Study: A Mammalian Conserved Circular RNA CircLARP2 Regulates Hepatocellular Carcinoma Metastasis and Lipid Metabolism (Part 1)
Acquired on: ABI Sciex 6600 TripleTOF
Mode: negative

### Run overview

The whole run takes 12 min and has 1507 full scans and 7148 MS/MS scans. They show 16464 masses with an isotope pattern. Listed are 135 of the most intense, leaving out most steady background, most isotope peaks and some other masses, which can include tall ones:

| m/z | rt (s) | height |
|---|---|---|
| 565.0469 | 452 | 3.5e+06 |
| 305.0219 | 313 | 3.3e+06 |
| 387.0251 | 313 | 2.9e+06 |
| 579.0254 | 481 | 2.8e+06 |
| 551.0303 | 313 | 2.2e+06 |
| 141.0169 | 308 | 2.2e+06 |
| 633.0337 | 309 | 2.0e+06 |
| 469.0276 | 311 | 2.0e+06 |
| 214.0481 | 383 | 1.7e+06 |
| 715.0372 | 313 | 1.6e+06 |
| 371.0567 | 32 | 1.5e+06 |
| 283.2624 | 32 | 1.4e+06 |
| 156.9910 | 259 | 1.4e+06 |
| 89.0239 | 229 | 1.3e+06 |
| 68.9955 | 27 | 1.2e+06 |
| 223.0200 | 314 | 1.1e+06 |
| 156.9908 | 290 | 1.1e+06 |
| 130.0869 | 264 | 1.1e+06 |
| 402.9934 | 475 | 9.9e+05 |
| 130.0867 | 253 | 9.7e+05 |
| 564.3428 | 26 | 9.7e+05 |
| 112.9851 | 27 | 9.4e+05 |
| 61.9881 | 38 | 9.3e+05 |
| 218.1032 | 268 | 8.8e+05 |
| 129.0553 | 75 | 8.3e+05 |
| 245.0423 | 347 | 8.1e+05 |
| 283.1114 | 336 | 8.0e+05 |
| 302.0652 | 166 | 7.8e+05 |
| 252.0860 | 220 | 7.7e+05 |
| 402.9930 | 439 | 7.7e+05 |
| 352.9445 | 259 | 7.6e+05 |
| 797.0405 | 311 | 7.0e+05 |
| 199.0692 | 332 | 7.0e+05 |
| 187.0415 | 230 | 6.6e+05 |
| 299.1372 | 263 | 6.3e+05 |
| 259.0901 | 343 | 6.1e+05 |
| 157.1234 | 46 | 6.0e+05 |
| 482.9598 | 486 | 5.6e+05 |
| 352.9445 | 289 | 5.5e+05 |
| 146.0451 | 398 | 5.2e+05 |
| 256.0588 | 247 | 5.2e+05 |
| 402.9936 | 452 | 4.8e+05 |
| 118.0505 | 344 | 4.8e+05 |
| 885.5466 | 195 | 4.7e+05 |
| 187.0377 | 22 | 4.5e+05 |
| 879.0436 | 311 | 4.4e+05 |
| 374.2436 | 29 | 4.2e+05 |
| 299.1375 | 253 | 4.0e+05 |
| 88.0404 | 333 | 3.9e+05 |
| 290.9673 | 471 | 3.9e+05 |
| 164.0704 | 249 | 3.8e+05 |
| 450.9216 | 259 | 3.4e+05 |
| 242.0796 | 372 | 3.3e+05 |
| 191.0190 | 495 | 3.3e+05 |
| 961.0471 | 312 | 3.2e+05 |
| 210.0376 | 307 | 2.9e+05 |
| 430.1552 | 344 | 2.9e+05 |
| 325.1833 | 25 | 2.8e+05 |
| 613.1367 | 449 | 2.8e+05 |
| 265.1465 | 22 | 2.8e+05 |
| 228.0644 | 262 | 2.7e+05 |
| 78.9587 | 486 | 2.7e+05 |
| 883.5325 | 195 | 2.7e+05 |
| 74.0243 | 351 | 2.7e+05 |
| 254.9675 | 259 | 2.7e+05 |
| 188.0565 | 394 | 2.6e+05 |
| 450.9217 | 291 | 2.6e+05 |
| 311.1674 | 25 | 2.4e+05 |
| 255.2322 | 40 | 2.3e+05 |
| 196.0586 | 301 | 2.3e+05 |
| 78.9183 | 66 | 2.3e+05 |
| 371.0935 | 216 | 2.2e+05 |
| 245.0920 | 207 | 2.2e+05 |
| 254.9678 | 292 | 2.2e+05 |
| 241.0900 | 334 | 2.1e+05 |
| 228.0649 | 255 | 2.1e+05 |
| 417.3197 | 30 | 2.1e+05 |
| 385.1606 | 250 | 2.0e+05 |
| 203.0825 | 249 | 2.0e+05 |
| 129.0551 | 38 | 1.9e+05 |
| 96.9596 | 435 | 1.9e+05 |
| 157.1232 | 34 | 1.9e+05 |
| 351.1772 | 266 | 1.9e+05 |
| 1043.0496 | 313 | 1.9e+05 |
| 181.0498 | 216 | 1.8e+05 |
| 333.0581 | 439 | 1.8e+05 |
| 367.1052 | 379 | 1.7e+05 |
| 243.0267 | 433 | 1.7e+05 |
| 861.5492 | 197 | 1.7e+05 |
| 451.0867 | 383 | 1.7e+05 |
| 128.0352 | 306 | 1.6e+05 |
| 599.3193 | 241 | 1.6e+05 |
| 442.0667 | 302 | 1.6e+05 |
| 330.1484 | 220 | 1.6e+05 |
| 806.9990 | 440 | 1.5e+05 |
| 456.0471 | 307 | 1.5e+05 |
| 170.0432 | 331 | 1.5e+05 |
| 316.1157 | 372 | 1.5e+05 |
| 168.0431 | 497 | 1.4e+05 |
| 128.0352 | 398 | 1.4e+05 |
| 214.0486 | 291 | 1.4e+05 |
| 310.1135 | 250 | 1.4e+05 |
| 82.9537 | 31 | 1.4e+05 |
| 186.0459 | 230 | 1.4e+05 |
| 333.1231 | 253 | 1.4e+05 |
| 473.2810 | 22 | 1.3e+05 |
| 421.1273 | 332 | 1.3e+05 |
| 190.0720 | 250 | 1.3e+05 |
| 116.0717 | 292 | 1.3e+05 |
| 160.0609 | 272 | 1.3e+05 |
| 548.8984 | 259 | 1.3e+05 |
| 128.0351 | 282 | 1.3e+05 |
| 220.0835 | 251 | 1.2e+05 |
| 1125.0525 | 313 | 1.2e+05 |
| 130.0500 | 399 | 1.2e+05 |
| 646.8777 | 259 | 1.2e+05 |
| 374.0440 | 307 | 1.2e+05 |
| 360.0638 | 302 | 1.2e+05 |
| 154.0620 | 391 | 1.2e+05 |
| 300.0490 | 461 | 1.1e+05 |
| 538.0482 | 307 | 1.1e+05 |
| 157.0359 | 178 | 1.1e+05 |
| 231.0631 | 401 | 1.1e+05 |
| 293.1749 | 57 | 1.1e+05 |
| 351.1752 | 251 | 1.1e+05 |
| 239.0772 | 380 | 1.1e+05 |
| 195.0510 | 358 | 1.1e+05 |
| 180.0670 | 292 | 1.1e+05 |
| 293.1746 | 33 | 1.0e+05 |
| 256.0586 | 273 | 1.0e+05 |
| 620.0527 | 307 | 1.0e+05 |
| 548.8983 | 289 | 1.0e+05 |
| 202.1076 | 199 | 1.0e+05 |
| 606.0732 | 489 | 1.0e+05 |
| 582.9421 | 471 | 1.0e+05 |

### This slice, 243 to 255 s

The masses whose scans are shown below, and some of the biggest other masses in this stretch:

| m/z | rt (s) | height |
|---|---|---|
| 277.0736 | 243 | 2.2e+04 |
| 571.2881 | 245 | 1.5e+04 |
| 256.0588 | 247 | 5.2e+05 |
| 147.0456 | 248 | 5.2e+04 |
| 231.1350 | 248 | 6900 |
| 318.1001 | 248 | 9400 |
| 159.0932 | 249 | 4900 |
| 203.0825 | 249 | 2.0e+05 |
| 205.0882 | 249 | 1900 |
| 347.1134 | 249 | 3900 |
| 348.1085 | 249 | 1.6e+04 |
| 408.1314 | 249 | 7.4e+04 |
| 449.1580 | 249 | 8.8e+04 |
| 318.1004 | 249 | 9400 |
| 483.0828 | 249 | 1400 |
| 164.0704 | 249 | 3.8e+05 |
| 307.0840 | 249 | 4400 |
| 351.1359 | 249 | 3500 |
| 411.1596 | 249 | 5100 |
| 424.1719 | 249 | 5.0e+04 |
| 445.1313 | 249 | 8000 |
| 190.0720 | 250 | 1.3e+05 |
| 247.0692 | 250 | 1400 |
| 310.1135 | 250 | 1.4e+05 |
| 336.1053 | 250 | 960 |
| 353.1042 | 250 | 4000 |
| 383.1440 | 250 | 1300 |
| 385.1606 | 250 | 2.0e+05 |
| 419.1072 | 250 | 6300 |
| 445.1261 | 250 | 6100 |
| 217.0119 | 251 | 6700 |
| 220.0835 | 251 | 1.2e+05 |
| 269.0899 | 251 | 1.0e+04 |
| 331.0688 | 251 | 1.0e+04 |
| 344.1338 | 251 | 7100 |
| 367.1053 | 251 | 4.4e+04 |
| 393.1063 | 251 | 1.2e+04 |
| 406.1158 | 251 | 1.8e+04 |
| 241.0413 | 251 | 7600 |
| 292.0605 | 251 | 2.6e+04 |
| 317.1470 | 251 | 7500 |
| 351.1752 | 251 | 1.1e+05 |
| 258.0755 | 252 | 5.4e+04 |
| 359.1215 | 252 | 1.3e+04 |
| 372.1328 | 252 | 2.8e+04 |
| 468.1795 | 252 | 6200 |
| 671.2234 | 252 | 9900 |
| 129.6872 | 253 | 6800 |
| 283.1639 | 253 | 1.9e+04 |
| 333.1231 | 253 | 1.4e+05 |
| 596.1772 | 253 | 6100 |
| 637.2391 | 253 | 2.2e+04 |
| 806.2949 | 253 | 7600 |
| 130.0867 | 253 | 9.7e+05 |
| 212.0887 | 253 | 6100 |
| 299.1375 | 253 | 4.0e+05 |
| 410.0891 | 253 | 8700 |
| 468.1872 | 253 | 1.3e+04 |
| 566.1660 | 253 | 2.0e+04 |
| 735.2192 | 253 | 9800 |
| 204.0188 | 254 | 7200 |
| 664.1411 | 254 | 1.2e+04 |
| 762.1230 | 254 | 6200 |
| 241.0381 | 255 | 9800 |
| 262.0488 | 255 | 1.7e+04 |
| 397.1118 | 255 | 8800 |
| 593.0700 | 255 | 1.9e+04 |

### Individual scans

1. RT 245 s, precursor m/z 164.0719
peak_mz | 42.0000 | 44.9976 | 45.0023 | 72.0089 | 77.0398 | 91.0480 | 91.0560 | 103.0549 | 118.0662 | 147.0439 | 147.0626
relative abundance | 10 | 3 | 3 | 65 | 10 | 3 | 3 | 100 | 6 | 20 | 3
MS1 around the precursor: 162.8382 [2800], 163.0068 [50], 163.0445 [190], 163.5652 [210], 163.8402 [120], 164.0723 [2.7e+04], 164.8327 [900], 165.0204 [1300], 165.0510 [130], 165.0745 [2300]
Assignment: Ion formula C9H10NO2-; adduct and structure open. Likely class: Carboxylic acids and derivatives.
Peak formulas, by exact mass:
m/z 42.0000 CNO-
m/z 72.0089 C2H2NO2-
m/z 77.0398 C6H5-
m/z 103.0549 C8H7-
m/z 118.0662 C8H8N-
m/z 147.0439 C9H7O2-

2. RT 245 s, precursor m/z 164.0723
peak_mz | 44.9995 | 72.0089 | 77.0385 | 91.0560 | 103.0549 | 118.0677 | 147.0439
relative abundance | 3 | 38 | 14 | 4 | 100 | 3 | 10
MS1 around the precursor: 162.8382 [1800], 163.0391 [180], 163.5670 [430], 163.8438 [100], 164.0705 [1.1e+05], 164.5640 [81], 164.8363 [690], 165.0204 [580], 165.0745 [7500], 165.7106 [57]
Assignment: Ion formula C9H10NO2-; adduct and structure open. Likely class: Carboxylic acids and derivatives.
Peak formulas, by exact mass:
m/z 72.0089 C2H2NO2-
m/z 77.0385 C6H5-
m/z 91.0560 C7H7-
m/z 103.0549 C8H7-
m/z 147.0439 C9H7O2-

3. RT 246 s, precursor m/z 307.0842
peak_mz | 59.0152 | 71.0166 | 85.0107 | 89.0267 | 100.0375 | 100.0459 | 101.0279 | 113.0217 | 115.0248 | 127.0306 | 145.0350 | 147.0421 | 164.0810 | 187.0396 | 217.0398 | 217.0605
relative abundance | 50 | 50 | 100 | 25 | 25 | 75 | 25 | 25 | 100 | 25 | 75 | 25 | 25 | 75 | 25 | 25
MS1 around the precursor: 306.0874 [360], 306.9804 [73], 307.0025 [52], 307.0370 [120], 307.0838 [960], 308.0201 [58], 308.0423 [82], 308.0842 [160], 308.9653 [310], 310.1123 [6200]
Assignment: Ion formula probably C12H19O7S-. The call may need more than this one scan.

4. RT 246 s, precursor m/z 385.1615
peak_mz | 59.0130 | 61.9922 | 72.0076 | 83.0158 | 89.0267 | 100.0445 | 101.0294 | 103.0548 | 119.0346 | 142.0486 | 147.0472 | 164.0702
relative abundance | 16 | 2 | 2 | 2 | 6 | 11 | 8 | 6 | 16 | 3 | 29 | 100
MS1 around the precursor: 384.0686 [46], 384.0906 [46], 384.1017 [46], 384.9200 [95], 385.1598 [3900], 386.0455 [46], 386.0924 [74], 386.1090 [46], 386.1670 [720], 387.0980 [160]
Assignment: Ion formula probably C17H25N2O8-.
Peak formulas, by exact mass:
m/z 59.0130 C2H3O2-
m/z 103.0548 C8H7-
m/z 119.0346 C4H7O4-
m/z 164.0702 C9H10NO2-

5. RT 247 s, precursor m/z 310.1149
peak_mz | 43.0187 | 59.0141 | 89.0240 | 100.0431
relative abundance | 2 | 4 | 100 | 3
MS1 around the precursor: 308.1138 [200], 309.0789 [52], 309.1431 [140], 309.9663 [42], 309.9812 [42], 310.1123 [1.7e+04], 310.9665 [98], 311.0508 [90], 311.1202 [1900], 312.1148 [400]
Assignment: Ion formula probably C11H20NO9-.
Peak formulas, by exact mass:
m/z 59.0141 C2H3O2-
m/z 89.0240 C3H5O3-

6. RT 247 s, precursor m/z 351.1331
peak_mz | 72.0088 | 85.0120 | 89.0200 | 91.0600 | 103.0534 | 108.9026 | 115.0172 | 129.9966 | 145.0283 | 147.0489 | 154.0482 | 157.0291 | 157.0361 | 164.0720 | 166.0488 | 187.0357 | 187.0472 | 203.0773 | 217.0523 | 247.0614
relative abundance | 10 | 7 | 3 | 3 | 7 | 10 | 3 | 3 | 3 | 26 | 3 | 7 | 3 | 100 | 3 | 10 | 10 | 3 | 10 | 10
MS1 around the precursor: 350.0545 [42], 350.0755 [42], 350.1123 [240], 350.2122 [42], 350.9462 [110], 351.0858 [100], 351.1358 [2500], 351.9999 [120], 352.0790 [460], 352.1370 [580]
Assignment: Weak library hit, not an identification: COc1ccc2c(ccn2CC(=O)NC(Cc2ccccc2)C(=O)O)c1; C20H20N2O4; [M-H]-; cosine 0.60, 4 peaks. Formula candidates: C18H18F3N2O2-, score 0.24. By mass alone: 72.0088 C2H2NO2-.

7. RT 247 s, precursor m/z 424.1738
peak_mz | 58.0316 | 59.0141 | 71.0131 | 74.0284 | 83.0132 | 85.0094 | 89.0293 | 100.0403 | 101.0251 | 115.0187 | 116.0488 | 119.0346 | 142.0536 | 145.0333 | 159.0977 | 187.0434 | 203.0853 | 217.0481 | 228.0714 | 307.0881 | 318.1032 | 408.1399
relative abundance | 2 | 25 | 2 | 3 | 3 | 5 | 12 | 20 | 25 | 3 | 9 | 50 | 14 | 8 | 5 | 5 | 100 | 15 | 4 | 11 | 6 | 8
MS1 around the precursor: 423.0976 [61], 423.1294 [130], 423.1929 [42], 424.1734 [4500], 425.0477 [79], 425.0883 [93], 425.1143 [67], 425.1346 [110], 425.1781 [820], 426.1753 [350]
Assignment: Ion formula probably C19H26N3O8-.
Peak formulas, by exact mass:
m/z 59.0141 C2H3O2-
m/z 100.0403 C4H6NO2-
m/z 101.0251 C4H5O3-
m/z 116.0488 C8H6N-
m/z 119.0346 C4H7O4-
m/z 203.0853 C16H11-
m/z 228.0714 C6H14NO8-
m/z 408.1399 C18H22N3O8-

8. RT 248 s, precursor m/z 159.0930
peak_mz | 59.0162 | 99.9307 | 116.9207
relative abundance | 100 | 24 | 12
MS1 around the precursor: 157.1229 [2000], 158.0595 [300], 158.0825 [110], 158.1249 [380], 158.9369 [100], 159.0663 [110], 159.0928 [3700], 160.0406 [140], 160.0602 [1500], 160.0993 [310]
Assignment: Ion formula probably C8H16OP-. May be an in-source fragment. Some main peaks are unassigned, so the spectrum may be mixed.

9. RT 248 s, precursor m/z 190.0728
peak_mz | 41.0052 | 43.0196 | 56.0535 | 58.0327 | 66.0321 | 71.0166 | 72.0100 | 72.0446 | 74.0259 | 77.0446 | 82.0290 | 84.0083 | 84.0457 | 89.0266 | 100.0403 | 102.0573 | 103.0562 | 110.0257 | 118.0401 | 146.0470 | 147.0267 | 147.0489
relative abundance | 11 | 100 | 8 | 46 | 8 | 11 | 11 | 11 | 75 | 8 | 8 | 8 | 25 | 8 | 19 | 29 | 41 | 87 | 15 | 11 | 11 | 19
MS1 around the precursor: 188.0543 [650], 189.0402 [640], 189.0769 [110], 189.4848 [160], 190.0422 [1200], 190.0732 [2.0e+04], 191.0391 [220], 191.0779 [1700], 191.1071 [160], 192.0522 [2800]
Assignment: C7H12NO5-; most likely C7H13NO5 as [M-H]-. No structure assigned. Likely class: Carboxylic acids and derivatives.
Peak formulas, by exact mass:
m/z 43.0196 C2H3O-
m/z 72.0100 C2H2NO2-
m/z 72.0446 C3H6NO-
m/z 74.0259 C2H4NO2-
m/z 82.0290 C4H4NO-
m/z 84.0083 C3H2NO2-
m/z 84.0457 C4H6NO-
m/z 100.0403 C4H6NO2-
m/z 102.0573 C4H8NO2-
m/z 110.0257 C5H4NO2-
m/z 146.0470 C5H8NO4-
Structure candidates for C7H13NO5 [M-H]-, most likely first:
N-lactoylthreonine, CC(O)C(=O)NC(C(=O)O)C(C)O, p=0.21
not listed, p=0.79

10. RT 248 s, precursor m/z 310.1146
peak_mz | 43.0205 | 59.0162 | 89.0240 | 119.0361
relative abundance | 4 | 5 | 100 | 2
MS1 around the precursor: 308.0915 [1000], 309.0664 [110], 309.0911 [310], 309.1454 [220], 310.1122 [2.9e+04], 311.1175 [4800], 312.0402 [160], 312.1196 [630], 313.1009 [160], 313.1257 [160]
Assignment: Ion formula probably C11H20NO9-.
Peak formulas, by exact mass:
m/z 43.0205 C2H3O-
m/z 89.0240 C3H5O3-

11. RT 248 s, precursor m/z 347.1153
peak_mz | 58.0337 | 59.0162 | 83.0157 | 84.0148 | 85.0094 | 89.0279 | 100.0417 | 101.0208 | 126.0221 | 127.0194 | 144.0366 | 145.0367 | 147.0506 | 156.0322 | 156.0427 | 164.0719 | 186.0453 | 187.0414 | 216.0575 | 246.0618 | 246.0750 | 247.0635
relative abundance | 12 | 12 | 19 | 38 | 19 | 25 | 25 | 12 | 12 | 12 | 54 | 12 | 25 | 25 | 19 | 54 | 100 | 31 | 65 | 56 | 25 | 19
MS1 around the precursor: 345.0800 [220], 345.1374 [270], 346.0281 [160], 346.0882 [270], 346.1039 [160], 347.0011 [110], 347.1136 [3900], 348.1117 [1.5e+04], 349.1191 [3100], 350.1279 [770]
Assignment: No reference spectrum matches. Formula: undetermined. Precursor loses C8H13NO5 to 144.0366. By mass alone: 100.0417 C4H6NO2-.

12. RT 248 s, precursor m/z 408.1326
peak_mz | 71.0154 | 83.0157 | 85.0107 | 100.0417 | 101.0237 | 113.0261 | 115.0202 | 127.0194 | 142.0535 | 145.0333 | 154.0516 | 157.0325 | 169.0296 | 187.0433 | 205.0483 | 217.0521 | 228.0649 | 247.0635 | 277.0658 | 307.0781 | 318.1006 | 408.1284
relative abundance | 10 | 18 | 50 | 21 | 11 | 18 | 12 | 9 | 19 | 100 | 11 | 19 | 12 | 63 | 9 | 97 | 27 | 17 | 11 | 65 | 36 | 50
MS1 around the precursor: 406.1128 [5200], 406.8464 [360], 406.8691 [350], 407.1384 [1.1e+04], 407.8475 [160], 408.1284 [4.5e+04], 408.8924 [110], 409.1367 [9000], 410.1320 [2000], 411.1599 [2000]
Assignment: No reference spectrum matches. Formula: undetermined. By mass alone: 100.0417 C4H6NO2-, 71.0154 C3H3O2-.

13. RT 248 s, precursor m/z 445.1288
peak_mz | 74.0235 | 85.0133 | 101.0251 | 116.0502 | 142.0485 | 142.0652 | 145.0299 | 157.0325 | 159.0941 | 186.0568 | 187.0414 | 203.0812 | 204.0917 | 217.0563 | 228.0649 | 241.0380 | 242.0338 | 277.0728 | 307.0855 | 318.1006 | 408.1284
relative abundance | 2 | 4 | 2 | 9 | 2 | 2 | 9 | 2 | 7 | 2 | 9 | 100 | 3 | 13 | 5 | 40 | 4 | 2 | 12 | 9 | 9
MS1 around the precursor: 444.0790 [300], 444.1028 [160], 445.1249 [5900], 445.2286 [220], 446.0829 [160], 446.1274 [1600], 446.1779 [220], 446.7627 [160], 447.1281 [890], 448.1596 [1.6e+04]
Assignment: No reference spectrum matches. Formula candidates: C18H25N2O9S-, score 0.18.

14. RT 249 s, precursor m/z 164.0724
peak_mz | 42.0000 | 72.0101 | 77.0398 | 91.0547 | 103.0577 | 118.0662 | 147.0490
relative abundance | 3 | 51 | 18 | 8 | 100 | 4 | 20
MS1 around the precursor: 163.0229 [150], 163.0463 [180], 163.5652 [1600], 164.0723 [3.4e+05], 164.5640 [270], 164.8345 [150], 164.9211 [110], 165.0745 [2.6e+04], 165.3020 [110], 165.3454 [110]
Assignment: Comes out with scan 4, which has this ion among its fragments, so it may be a piece formed before the scan. From this scan alone: Ion formula C9H10NO2-; adduct and structure open. Some main peaks are unassigned, so the spectrum may be mixed.

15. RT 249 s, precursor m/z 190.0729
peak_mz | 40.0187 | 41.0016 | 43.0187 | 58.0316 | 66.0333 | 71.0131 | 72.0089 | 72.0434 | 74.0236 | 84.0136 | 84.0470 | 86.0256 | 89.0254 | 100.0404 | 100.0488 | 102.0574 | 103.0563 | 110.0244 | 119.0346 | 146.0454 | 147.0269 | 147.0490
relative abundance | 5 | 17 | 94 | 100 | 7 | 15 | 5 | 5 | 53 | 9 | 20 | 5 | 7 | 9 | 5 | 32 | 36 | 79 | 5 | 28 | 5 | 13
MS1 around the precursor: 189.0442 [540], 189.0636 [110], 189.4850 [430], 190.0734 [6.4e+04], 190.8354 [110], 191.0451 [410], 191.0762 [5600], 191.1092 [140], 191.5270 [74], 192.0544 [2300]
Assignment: C7H12NO5-; most likely C7H13NO5 as [M-H]-. No structure assigned. Likely class: Carboxylic acids and derivatives.
Peak formulas, by exact mass:
m/z 40.0187 C2H2N-
m/z 41.0016 C2HO-
m/z 43.0187 C2H3O-
m/z 66.0333 C4H4N-
m/z 71.0131 C3H3O2-
m/z 72.0089 C2H2NO2-
m/z 74.0236 C2H4NO2-
m/z 84.0470 C4H6NO-
m/z 86.0256 C3H4NO2-
m/z 89.0254 C3H5O3-
m/z 100.0404 C4H6NO2-
m/z 102.0574 C4H8NO2-
m/z 110.0244 C5H4NO2-
m/z 119.0346 C4H7O4-
m/z 146.0454 C5H8NO4-
Structure candidates for C7H13NO5 [M-H]-, most likely first:
N-lactoylthreonine, CC(O)C(=O)NC(C(=O)O)C(C)O, p=0.21
not listed, p=0.79

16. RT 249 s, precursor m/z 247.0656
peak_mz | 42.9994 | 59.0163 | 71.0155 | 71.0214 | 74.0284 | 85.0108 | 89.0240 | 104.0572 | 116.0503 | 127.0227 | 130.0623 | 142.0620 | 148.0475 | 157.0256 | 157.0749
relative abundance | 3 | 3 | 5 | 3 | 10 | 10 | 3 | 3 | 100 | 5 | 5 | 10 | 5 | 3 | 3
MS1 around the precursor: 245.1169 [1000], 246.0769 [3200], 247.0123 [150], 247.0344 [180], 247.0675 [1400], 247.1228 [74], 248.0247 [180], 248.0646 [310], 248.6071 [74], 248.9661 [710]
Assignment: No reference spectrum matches. Formula: undetermined. Precursor loses C6H10O5 to 85.0108. By mass alone: 71.0155 C3H3O2-.

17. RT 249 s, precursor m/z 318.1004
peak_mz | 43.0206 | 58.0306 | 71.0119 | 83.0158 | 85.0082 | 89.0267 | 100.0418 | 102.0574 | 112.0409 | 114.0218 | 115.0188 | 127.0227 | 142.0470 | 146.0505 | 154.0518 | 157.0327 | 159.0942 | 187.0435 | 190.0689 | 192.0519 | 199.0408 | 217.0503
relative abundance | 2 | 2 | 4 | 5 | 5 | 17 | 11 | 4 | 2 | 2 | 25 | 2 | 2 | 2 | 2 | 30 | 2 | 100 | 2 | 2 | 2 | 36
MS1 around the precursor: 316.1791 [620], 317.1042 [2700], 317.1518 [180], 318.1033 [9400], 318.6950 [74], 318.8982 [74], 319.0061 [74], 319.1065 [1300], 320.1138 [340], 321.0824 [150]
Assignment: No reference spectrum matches. Formula: undetermined. Precursor loses C8H13NO5 to 115.0188. By mass alone: 100.0418 C4H6NO2-.

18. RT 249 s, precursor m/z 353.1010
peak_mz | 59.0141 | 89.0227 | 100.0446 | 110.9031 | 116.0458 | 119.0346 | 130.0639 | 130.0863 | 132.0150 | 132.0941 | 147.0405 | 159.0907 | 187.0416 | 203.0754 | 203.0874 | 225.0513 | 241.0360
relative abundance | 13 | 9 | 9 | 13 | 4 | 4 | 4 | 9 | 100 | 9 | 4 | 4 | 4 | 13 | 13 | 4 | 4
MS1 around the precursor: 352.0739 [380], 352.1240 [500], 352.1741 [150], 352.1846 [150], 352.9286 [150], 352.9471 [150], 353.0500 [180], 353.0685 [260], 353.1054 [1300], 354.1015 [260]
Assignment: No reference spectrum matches. Formula: undetermined. By mass alone: 89.0227 C3H5O3-, 59.0141 C2H3O2-.

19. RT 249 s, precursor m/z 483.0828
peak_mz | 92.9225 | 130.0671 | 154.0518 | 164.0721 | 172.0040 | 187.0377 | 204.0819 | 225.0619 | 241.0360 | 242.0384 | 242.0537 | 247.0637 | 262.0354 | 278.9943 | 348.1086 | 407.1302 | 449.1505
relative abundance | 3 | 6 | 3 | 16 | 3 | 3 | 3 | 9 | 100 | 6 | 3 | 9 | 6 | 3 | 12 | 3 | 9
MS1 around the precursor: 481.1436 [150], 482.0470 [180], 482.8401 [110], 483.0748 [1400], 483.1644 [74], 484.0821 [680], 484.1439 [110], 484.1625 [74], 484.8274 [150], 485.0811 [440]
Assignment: Possibly a dimer of the ion at 241.0360. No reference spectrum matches. Formula candidates: C18H19N4O10S-, score 0.17.

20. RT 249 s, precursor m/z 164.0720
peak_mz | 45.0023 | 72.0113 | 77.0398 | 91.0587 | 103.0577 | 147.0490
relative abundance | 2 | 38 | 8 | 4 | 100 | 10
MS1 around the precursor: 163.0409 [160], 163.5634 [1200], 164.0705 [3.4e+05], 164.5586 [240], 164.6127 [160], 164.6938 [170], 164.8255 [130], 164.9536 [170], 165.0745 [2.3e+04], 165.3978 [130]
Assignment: Appears at about the same time as scan 4, which has this ion among its fragments, so it may be a piece broken off in the ion source. Going by this scan only: Ion formula C9H10NO2-; adduct and structure open. This scan alone may not settle the call. Some main peaks are unassigned, so the spectrum may be mixed.

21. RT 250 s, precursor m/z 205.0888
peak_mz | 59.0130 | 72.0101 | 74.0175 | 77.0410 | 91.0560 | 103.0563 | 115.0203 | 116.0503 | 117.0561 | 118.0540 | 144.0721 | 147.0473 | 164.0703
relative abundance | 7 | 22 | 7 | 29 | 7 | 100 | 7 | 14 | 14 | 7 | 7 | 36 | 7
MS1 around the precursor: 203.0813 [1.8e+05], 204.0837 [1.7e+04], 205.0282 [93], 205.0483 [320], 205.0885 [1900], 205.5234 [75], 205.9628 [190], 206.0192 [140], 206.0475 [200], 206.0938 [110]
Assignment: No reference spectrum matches. Formula candidates: C9H17O3S-, score 0.25. By mass alone: 59.0130 C2H3O2-. The spectrum may be mixed.

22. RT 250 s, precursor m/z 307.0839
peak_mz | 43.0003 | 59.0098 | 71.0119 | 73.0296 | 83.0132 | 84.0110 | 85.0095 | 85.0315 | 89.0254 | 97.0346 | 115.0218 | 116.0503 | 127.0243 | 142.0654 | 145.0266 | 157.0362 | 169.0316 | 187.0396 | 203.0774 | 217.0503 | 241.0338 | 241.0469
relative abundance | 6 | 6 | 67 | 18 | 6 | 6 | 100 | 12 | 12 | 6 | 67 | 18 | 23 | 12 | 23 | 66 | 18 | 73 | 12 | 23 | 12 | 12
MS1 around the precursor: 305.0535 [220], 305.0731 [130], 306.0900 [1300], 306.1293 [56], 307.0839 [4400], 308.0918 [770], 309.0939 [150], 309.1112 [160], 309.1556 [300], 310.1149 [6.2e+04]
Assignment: Ion formula probably C12H19O7S-. The call may need more than this one scan.
Peak formulas, by exact mass:
m/z 73.0296 C3H5O2-
m/z 83.0132 C4H3O2-
m/z 89.0254 C3H5O3-
m/z 115.0218 C5H7OS-
m/z 169.0316 C8H9O2S-
m/z 187.0396 C11H7O3-
m/z 217.0503 C12H9O4-
Structure candidates for C12H20O7S [M-H]-, most likely first:
11-sulfooxy-9,10-dihydrojasmonic acid, CC(CCCC1C(=O)CCC1CC(=O)O)OS(=O)(=O)O, p=0.10
12-sulfooxy-9,10-dihydrojasmonic acid, O=C(O)CC1CCC(=O)C1CCCCCOS(=O)(=O)O, p=0.04
not listed, p=0.86

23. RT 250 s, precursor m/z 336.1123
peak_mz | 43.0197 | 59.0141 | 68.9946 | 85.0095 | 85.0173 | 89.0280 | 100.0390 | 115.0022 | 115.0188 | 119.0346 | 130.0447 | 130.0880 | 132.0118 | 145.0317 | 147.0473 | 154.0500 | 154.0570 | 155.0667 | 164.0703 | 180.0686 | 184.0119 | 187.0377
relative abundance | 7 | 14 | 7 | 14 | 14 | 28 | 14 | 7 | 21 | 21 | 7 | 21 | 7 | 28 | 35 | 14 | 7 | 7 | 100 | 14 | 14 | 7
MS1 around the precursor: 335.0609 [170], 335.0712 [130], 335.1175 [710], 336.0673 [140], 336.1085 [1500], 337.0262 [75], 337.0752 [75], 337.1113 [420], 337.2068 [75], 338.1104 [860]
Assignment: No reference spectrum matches. Formula: undetermined. By mass alone: 115.0022 C4H3O4-, 59.0141 C2H3O2-, 43.0197 C2H3O-.

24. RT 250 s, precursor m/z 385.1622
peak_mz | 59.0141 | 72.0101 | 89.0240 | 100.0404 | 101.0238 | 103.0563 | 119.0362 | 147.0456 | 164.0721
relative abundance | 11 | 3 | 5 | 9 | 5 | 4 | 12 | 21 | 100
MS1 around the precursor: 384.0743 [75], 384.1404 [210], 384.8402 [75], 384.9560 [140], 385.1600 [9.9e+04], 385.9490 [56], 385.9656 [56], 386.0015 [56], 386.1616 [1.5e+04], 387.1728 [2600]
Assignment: Ion formula probably C17H25N2O8-.
Peak formulas, by exact mass:
m/z 59.0141 C2H3O2-
m/z 89.0240 C3H5O3-
m/z 100.0404 C4H6NO2-
m/z 101.0238 C4H5O3-
m/z 119.0362 C4H7O4-
m/z 147.0456 C9H7O2-
m/z 164.0721 C9H10NO2-

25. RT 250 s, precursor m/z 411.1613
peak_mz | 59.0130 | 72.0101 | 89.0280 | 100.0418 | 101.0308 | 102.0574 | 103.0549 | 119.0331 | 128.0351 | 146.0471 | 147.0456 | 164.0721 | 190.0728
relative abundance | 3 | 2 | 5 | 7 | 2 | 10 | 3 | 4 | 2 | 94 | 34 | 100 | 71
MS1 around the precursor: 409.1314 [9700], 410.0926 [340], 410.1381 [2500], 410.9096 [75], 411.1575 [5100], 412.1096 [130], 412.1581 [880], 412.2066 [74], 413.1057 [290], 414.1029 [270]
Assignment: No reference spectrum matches. Formula: undetermined. By mass alone: 102.0574 C4H8NO2-, 100.0418 C4H6NO2-.

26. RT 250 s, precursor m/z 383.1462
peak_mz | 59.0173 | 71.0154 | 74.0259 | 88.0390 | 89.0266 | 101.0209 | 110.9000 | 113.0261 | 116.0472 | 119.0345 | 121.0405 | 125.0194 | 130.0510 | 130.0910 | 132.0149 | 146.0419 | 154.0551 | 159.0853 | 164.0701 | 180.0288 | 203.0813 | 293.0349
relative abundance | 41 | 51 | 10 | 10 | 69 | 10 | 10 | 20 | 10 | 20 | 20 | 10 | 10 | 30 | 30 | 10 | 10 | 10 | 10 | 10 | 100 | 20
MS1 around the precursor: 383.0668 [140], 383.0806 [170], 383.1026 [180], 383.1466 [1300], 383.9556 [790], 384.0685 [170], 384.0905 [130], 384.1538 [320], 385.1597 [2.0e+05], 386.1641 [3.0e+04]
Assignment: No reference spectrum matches. Formula: undetermined. Precursor loses C6H12O6 to 203.0813. By mass alone: 88.0390 C3H6NO2-, 74.0259 C2H4NO2-, 71.0154 C3H3O2-.

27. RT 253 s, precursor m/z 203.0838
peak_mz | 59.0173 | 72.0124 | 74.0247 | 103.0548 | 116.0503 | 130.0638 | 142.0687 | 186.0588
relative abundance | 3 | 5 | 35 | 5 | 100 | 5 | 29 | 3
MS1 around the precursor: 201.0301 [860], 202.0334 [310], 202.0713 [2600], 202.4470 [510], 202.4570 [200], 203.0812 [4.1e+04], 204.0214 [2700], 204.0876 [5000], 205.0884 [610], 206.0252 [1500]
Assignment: Neutral formula C11H12N2O2 ([M-H]-); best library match Tryptophan, SMILES NC(Cc1c[nH]c2ccccc12)C(=O)O. Class: Organoheterocyclic compounds / Indoles and derivatives.
Peak formulas, by exact mass:
m/z 74.0247 C2H4NO2- glycinate
m/z 116.0503 C8H6N- from *c1c[nH]c2ccccc12

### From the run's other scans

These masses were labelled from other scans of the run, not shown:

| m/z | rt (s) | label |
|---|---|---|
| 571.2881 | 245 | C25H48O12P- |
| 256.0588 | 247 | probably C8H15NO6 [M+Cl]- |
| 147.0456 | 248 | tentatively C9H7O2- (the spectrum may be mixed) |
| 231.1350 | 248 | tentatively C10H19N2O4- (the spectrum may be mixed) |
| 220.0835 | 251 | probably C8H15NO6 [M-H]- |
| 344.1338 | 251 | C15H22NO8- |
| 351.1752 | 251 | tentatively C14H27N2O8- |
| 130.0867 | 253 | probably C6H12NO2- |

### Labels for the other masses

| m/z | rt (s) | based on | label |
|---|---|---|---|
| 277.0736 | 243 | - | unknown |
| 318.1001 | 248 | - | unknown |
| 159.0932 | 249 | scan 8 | tentatively C8H16OP- (the spectrum may be mixed) |
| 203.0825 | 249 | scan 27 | putatively Tryptophan, C11H12N2O2 [M-H]- |
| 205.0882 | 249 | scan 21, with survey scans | probably an isotope peak of 203.0825 |
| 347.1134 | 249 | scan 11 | unknown |
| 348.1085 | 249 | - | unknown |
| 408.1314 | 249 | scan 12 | unknown |
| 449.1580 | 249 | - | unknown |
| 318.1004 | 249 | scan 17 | unknown |
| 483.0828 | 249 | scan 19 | unknown |
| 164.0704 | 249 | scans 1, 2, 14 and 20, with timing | C9H10NO2-, probably an in-source fragment of the molecule that gives 385.1606 (tentatively C17H25N2O8-) |
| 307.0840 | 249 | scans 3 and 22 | tentatively C12H19O7S- |
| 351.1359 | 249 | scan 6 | unknown |
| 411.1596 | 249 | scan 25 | unknown |
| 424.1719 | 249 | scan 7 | tentatively C19H26N3O8- |
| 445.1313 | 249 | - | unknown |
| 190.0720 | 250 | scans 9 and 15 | probably C7H13NO5 [M-H]- |
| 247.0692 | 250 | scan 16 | unknown |
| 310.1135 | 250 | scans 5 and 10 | tentatively C11H20NO9- |
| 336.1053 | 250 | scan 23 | unknown |
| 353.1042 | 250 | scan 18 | unknown |
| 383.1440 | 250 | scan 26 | unknown |
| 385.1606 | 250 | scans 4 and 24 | tentatively C17H25N2O8- |
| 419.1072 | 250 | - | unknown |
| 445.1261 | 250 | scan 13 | unknown |
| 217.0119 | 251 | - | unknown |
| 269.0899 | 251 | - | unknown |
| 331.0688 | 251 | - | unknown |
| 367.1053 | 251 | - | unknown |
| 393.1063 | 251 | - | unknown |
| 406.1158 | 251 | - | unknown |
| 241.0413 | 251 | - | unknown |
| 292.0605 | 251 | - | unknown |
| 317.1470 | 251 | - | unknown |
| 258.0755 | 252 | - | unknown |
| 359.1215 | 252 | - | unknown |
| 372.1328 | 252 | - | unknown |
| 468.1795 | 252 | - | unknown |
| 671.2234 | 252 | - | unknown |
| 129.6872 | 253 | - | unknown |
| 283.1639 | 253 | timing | probably [2M+Na-2H]- of the molecule that gives 130.0867 (C6H13NO2) |
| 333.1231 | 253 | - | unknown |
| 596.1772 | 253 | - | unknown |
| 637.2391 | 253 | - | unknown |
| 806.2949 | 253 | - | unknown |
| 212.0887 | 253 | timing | probably [M-H+CH3COONa]- of the molecule that gives 130.0867 (C6H13NO2) |
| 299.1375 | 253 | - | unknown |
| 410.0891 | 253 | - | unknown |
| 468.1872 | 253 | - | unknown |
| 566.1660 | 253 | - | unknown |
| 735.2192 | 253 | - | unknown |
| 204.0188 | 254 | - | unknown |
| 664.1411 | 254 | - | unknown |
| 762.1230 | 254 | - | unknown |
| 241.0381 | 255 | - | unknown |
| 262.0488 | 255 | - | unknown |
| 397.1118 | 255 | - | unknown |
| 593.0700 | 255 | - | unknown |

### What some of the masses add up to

- At 253 s, 3 masses probably come from one molecule, C6H13NO2: 130.0867 [M-H]-, 212.0887 [M-H+CH3COONa]- and 283.1639 [2M+Na-2H]-.